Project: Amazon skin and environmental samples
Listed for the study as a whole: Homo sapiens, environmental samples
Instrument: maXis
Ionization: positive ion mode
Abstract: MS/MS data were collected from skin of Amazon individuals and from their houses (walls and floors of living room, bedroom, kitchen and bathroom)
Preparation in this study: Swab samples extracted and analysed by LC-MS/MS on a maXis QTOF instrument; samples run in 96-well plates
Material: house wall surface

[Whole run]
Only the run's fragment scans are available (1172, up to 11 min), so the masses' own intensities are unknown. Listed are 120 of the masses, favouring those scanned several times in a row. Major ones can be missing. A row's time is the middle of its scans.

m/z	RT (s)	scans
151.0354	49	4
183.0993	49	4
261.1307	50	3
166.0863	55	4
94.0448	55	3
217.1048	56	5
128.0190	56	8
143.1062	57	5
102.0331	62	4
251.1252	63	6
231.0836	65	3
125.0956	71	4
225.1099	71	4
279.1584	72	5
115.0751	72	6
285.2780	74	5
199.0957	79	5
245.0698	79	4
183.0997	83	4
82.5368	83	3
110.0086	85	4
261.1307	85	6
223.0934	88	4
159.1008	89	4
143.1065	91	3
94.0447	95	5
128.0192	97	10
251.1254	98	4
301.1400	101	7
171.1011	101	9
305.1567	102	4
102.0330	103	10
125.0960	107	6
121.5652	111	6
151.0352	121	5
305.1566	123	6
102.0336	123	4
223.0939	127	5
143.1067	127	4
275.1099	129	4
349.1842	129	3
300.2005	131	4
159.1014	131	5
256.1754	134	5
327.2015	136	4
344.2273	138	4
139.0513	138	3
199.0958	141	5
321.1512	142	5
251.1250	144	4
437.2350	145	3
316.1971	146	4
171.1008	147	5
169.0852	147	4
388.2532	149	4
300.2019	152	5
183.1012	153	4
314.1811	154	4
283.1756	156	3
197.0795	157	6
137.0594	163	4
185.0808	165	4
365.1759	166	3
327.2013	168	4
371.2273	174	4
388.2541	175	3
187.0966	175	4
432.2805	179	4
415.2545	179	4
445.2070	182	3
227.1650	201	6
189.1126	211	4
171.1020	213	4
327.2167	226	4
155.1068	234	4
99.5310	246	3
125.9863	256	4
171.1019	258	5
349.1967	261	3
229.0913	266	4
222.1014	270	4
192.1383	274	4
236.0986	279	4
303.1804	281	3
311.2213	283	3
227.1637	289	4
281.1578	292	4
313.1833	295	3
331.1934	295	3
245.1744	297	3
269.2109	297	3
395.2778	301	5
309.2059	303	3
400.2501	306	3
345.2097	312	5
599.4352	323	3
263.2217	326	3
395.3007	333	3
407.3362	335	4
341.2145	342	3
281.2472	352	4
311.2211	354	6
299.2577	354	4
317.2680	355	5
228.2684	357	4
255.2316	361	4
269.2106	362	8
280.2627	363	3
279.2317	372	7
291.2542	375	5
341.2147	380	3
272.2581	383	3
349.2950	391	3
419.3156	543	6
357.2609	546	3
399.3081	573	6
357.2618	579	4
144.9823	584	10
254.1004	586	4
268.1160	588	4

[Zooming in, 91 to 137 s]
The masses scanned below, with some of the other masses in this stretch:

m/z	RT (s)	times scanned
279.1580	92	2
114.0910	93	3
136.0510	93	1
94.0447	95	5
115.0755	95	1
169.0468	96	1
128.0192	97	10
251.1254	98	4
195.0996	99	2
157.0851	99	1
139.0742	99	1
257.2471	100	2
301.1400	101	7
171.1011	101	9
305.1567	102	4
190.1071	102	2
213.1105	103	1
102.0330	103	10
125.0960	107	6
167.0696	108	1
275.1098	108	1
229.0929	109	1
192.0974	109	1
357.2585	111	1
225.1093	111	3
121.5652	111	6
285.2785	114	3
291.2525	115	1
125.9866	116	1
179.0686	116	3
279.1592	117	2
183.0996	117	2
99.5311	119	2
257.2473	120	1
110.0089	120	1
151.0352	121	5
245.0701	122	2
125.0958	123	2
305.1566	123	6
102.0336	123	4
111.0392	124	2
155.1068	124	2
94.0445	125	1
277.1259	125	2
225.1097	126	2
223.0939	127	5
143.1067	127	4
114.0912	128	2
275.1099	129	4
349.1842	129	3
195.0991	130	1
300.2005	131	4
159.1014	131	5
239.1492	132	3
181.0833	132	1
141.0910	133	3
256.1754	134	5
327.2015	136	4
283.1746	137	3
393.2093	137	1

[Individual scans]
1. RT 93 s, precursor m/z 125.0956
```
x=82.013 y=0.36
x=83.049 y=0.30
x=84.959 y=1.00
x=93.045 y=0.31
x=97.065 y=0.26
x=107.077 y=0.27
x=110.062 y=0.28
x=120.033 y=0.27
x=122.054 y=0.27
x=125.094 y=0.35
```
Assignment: Composition C8H13O+; not identified further. A better scan would help confirm this. Some main peaks are unassigned, so the spectrum may be mixed.

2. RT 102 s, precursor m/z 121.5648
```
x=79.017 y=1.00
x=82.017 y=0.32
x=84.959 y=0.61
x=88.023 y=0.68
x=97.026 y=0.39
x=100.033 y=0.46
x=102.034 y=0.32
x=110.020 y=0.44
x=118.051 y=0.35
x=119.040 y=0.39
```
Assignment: No formula scored well. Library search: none.

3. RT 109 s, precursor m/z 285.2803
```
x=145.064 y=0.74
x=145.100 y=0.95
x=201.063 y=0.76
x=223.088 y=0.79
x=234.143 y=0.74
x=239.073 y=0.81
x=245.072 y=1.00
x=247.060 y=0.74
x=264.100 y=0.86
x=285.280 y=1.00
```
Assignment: Best ion formula, uncertain: C18H37O2+. A better scan would help confirm this. Some main peaks are unassigned, so the spectrum may be mixed.

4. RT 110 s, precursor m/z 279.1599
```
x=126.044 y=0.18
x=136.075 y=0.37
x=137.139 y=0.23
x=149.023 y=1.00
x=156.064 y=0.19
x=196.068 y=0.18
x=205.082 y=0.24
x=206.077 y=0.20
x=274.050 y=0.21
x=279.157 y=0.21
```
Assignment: Best ion formula, uncertain: C16H23O4+. Some main peaks are unassigned, so the spectrum may be mixed.

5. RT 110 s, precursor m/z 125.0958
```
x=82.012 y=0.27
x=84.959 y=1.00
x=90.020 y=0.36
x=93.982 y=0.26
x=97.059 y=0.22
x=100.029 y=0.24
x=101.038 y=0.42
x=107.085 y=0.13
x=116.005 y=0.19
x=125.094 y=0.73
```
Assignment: Neutral losses: H2O to 107.085. Small ions: 107.085 C8H11+. No formula scored well. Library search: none.

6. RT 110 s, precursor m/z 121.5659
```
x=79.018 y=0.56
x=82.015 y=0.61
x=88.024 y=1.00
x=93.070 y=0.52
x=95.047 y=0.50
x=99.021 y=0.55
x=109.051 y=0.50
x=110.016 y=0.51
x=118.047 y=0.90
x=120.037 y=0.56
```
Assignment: No formula scored well. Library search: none.

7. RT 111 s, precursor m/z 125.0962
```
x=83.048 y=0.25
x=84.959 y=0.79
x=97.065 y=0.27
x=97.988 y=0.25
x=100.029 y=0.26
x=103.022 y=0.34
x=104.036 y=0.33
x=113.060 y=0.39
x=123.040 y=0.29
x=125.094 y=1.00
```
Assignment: Neutral losses: C2H4 to 97.065, C3H6 to 83.048. No formula scored well. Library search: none.

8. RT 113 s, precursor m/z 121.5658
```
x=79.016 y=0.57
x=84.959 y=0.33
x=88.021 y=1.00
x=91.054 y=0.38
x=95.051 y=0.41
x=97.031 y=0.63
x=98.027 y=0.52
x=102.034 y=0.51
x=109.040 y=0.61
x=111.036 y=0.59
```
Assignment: No formula scored well. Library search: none.

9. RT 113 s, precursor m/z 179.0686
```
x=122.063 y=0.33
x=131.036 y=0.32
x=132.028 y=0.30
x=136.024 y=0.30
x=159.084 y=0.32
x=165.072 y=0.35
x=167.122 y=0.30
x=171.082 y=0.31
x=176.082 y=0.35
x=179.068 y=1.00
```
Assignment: Best ion formula, uncertain: C8H12NaO3+. Another ion of the same compound would help confirm this. Some main peaks are unassigned, so the spectrum may be mixed.

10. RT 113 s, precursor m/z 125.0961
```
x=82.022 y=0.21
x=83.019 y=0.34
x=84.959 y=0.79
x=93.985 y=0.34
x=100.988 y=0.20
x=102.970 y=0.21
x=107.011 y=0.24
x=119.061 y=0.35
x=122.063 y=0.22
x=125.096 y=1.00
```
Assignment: Likely formula C8H12O ([M+H]+, ion C8H13O+). Some main peaks are unassigned, so the spectrum may be mixed.

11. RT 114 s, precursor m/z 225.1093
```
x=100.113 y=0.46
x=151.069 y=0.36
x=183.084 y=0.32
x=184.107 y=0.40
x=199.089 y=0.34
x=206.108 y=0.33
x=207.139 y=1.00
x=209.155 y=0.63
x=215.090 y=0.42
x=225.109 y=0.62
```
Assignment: Best ion formula, uncertain: C10H18NaO4+. A better scan would help confirm this. Some main peaks are unassigned, so the spectrum may be mixed.

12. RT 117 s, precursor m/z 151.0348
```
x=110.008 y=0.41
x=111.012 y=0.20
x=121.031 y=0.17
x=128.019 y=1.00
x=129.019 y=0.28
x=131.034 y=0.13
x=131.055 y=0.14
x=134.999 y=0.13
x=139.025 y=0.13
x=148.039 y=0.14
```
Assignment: No formula scored well. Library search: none.

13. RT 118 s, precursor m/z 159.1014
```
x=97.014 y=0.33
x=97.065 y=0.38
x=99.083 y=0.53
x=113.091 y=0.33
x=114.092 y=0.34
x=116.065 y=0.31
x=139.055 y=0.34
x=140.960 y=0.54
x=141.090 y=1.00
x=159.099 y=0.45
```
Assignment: Composition C8H15O3+; not identified further. Some main peaks are unassigned, so the spectrum may be mixed.

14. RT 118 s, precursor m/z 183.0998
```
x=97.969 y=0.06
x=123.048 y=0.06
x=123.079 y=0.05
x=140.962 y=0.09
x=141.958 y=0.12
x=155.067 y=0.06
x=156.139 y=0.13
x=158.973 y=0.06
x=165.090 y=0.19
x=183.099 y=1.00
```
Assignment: Best ion formula, uncertain: C6H11N6O+. A better scan would help confirm this.

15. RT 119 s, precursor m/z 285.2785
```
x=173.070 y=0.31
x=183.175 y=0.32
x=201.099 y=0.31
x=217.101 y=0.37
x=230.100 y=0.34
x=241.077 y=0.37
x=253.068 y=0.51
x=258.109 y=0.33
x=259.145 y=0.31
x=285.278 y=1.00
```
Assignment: Best ion formula, uncertain: C18H37O2+. A better scan would help confirm this. Some main peaks are unassigned, so the spectrum may be mixed.

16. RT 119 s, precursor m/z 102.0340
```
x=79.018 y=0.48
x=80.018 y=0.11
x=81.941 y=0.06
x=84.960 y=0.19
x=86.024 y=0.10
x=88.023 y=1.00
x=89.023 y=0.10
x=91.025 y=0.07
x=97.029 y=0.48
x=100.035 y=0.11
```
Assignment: No formula scored well. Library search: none.

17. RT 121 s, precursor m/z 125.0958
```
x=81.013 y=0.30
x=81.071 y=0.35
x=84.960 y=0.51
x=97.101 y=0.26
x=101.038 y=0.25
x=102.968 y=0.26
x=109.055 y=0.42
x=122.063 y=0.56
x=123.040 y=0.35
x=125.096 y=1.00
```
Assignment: Likely formula C8H12O ([M+H]+, ion C8H13O+).

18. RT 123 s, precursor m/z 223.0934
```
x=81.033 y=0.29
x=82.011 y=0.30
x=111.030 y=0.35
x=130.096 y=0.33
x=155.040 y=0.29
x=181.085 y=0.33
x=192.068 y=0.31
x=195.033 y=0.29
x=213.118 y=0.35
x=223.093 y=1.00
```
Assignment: Best ion formula, uncertain: C10H16NaO4+. A better scan would help confirm this. Some main peaks are unassigned, so the spectrum may be mixed.

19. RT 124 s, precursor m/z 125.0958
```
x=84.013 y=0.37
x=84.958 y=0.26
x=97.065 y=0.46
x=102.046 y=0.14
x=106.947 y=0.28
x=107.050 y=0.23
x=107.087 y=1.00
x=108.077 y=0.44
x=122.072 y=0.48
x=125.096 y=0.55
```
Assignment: Likely formula C8H12O ([M+H]+, ion C8H13O+).

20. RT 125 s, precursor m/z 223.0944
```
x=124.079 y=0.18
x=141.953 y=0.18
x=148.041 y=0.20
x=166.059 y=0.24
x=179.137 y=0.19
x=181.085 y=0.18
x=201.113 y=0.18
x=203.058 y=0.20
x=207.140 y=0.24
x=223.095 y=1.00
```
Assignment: Best ion formula, uncertain: C10H16NaO4+. A better scan would help confirm this. Some main peaks are unassigned, so the spectrum may be mixed.

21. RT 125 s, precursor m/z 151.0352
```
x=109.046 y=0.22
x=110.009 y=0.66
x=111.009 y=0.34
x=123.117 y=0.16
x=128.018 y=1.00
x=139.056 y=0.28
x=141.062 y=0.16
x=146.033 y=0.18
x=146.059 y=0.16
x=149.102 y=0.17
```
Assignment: No formula scored well. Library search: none.

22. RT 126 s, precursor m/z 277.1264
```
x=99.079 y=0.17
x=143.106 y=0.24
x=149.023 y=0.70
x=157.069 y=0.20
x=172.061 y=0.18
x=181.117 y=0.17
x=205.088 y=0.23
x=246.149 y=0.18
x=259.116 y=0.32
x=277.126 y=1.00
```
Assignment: Neutral losses: H2O to 259.116. No formula scored well. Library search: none.

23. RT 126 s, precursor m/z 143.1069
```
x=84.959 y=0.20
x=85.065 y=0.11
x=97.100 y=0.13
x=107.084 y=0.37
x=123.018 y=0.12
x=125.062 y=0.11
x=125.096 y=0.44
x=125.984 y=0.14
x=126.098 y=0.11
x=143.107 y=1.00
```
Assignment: Composition C8H15O2+; not identified further.

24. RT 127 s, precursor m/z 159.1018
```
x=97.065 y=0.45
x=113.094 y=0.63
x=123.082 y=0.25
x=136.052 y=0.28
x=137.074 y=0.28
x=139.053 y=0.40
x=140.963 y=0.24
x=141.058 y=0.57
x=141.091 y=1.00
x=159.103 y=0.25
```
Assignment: Composition C8H15O3+; not identified further. Some main peaks are unassigned, so the spectrum may be mixed.

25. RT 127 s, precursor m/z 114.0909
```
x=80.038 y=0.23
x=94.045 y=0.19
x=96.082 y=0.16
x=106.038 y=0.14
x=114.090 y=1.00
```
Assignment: Composition C6H12NO+; not identified further. A better scan would help confirm this.

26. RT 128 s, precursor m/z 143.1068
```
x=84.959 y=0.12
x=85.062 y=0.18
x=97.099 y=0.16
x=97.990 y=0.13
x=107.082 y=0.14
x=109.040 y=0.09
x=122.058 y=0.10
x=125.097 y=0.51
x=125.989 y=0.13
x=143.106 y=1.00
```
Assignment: Composition C8H15O2+; not identified further.

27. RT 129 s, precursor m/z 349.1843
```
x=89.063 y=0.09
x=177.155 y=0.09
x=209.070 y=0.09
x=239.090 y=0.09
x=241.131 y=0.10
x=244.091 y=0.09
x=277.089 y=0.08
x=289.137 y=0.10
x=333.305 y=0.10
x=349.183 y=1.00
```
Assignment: Best ion formula, uncertain: C14H30NaO8+. Another ion of the same compound would help confirm this.

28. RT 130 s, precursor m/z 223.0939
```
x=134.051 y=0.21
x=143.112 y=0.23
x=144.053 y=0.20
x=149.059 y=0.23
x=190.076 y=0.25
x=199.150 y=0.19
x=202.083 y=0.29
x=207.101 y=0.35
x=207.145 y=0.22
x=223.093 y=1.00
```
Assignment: Best ion formula, uncertain: C10H16NaO4+. A better scan would help confirm this. Some main peaks are unassigned, so the spectrum may be mixed.

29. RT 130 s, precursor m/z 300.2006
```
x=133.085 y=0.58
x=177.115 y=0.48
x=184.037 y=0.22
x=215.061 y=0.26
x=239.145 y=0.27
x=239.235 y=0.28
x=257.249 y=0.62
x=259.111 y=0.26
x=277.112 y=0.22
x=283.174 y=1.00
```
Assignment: Neutral losses: NH3 to 283.174. No formula scored well. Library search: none.

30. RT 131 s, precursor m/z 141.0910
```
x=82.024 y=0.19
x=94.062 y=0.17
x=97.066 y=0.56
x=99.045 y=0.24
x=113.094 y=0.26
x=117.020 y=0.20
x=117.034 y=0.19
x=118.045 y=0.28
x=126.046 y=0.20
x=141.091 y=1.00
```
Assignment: Composition C8H13O2+; not identified further.

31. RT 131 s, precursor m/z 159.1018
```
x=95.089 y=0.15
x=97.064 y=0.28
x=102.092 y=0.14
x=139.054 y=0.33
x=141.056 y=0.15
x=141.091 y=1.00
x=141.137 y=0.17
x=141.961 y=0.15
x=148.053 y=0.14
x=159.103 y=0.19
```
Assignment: Composition C8H15O3+; not identified further. Some main peaks are unassigned, so the spectrum may be mixed.

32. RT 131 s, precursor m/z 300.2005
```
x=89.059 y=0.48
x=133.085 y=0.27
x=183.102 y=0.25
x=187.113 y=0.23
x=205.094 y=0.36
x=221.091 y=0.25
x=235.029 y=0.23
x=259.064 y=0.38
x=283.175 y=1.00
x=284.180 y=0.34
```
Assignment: No formula scored well. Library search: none.

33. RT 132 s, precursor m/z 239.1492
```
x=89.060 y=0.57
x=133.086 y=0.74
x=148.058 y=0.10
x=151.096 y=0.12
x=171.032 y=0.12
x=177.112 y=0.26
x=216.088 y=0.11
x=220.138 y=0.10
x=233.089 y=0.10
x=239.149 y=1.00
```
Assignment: Likely formula C10H22O6 ([M+H]+, ion C10H23O6+).

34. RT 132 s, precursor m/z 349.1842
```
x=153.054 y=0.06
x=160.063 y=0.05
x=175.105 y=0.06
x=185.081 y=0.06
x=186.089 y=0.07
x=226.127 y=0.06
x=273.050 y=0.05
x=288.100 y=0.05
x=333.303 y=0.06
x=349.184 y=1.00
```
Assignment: Best ion formula, uncertain: C14H30NaO8+. Another ion of the same compound would help confirm this.

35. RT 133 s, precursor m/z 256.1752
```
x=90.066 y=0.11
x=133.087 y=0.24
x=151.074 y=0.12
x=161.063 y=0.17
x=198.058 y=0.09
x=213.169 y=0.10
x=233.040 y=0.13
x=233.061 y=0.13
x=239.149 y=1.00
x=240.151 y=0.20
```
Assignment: Comes out with scan 33, and together they fit one molecule, C10H22O6, as [M+H]+ there and [M+NH4]+ here. The ion is then C10H26NO6+.
Peaks:
  239.149 = C10H23O6+
  133.087 = C6H13O3+
Candidates for C10H22O6 [M+NH4]+, with the chance of each:
  pentaethylene glycol, OCCOCCOCCOCCOCCO 0.18
  none of these 0.82

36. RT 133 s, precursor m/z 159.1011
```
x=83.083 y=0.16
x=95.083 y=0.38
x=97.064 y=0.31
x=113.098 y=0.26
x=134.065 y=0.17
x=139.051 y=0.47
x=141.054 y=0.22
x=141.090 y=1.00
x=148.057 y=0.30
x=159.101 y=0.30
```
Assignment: Best ion formula, uncertain: C8H15O3+. Some main peaks are unassigned, so the spectrum may be mixed.

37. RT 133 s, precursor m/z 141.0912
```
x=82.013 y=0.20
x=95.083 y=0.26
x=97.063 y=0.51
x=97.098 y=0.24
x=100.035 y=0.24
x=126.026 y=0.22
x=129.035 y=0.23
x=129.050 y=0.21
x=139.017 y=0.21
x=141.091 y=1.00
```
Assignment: Composition C8H13O2+; not identified further.

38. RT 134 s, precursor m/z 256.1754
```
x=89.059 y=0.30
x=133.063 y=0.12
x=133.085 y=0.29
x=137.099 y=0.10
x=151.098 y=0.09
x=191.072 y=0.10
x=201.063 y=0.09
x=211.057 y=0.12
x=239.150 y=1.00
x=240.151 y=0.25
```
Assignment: Comes out with scan 33, and together they fit one molecule, C10H22O6, as [M+H]+ there and [M+NH4]+ here. The ion is then C10H26NO6+.
Peaks:
  239.150 = C10H23O6+
  133.085 = C6H13O3+
  89.059 = C4H9O2+

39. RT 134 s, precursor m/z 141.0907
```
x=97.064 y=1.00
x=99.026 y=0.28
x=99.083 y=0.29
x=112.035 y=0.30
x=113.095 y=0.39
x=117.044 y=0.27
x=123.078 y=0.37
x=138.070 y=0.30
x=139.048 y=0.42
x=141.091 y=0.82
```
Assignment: Composition C8H13O2+; not identified further.

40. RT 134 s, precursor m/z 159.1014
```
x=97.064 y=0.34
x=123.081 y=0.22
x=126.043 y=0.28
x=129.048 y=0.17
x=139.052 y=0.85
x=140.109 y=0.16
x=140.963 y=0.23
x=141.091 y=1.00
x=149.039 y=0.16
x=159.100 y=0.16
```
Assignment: Composition C8H15O3+; not identified further. Some main peaks are unassigned, so the spectrum may be mixed.

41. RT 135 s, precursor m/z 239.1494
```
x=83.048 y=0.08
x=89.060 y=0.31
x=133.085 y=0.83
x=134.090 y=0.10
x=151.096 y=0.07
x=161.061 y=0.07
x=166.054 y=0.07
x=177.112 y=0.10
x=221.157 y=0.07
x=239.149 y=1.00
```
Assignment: [M+H]+ of C10H22O6; probably pentaethylene glycol, OCCOCCOCCOCCOCCO or a near isomer.
Peaks:
  239.149 = precursor
  177.112 = C8H17O4+
  151.096 = C6H15O4+
  133.085 = C6H13O3+
  89.060 = C4H9O2+
  83.048 = C5H7O+
Candidates for C10H22O6 [M+H]+, with the chance of each:
  pentaethylene glycol, OCCOCCOCCOCCOCCO 0.43
  none of these 0.57

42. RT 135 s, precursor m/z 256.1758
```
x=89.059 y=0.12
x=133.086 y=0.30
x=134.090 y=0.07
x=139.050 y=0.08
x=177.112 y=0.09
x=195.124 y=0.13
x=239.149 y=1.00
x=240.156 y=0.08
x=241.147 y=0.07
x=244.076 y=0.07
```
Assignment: Comes out with scan 41, and the two masses fit one molecule, C10H22O6, as [M+H]+ there and [M+NH4]+ here. So this ion is probably C10H26NO6+.
Peaks:
  239.149 = C10H23O6+
  195.124 = C8H19O5+
  177.112 = C8H17O4+
  133.086 = C6H13O3+

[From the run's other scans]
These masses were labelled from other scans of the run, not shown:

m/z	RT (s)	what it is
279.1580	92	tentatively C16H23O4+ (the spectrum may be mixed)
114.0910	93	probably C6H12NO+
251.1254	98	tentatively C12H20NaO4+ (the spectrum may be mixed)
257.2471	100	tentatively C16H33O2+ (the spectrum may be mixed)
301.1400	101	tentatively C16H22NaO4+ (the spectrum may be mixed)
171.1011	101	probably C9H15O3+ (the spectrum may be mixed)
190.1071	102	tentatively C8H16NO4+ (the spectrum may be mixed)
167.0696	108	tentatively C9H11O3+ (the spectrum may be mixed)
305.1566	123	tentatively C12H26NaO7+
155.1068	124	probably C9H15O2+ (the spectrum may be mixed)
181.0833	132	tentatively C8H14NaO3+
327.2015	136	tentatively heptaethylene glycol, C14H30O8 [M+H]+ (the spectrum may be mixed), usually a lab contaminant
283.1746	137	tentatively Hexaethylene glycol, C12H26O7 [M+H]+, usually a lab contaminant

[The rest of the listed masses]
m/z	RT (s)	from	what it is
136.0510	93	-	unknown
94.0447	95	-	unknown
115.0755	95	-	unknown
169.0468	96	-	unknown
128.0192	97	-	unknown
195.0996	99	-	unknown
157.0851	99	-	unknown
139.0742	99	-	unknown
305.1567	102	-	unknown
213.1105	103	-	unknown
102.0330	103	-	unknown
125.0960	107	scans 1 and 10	probably C8H12O [M+H]+ (the spectrum may be mixed)
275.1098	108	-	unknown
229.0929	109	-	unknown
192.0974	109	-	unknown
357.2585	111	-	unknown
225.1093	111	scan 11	tentatively C10H18NaO4+ (the spectrum may be mixed)
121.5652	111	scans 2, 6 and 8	unknown
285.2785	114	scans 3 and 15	tentatively C18H37O2+ (the spectrum may be mixed)
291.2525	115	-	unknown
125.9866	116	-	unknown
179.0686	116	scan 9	tentatively C8H12NaO3+ (the spectrum may be mixed)
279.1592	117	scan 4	tentatively C16H23O4+ (the spectrum may be mixed)
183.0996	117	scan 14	tentatively C6H11N6O+
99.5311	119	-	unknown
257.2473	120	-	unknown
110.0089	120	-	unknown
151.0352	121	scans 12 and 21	unknown
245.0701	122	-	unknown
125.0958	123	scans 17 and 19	probably C8H12O [M+H]+
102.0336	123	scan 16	unknown
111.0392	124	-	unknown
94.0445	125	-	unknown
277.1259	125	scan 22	unknown
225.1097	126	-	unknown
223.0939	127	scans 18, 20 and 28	tentatively C10H16NaO4+ (the spectrum may be mixed)
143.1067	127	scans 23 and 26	probably C8H15O2+
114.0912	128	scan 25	probably C6H12NO+
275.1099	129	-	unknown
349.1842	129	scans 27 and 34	tentatively C14H30NaO8+
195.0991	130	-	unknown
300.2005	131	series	probably a PEG-type polymer or detergent, in a series with steps of C2H4O
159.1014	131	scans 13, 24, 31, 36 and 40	probably C8H15O3+ (the spectrum may be mixed)
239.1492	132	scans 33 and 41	likely pentaethylene glycol or an isomer, C10H22O6 [M+H]+, usually a lab contaminant
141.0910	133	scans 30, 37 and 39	probably C8H13O2+
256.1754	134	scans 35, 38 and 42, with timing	probably [M+NH4]+ of the molecule that gives 239.1492 (likely pentaethylene glycol or an isomer), usually a lab contaminant
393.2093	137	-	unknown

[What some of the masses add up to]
- At 132 s, 2 masses probably come from one molecule, likely pentaethylene glycol or an isomer (C10H22O6), usually a lab contaminant: 239.1492 [M+H]+ and 256.1754 [M+NH4]+.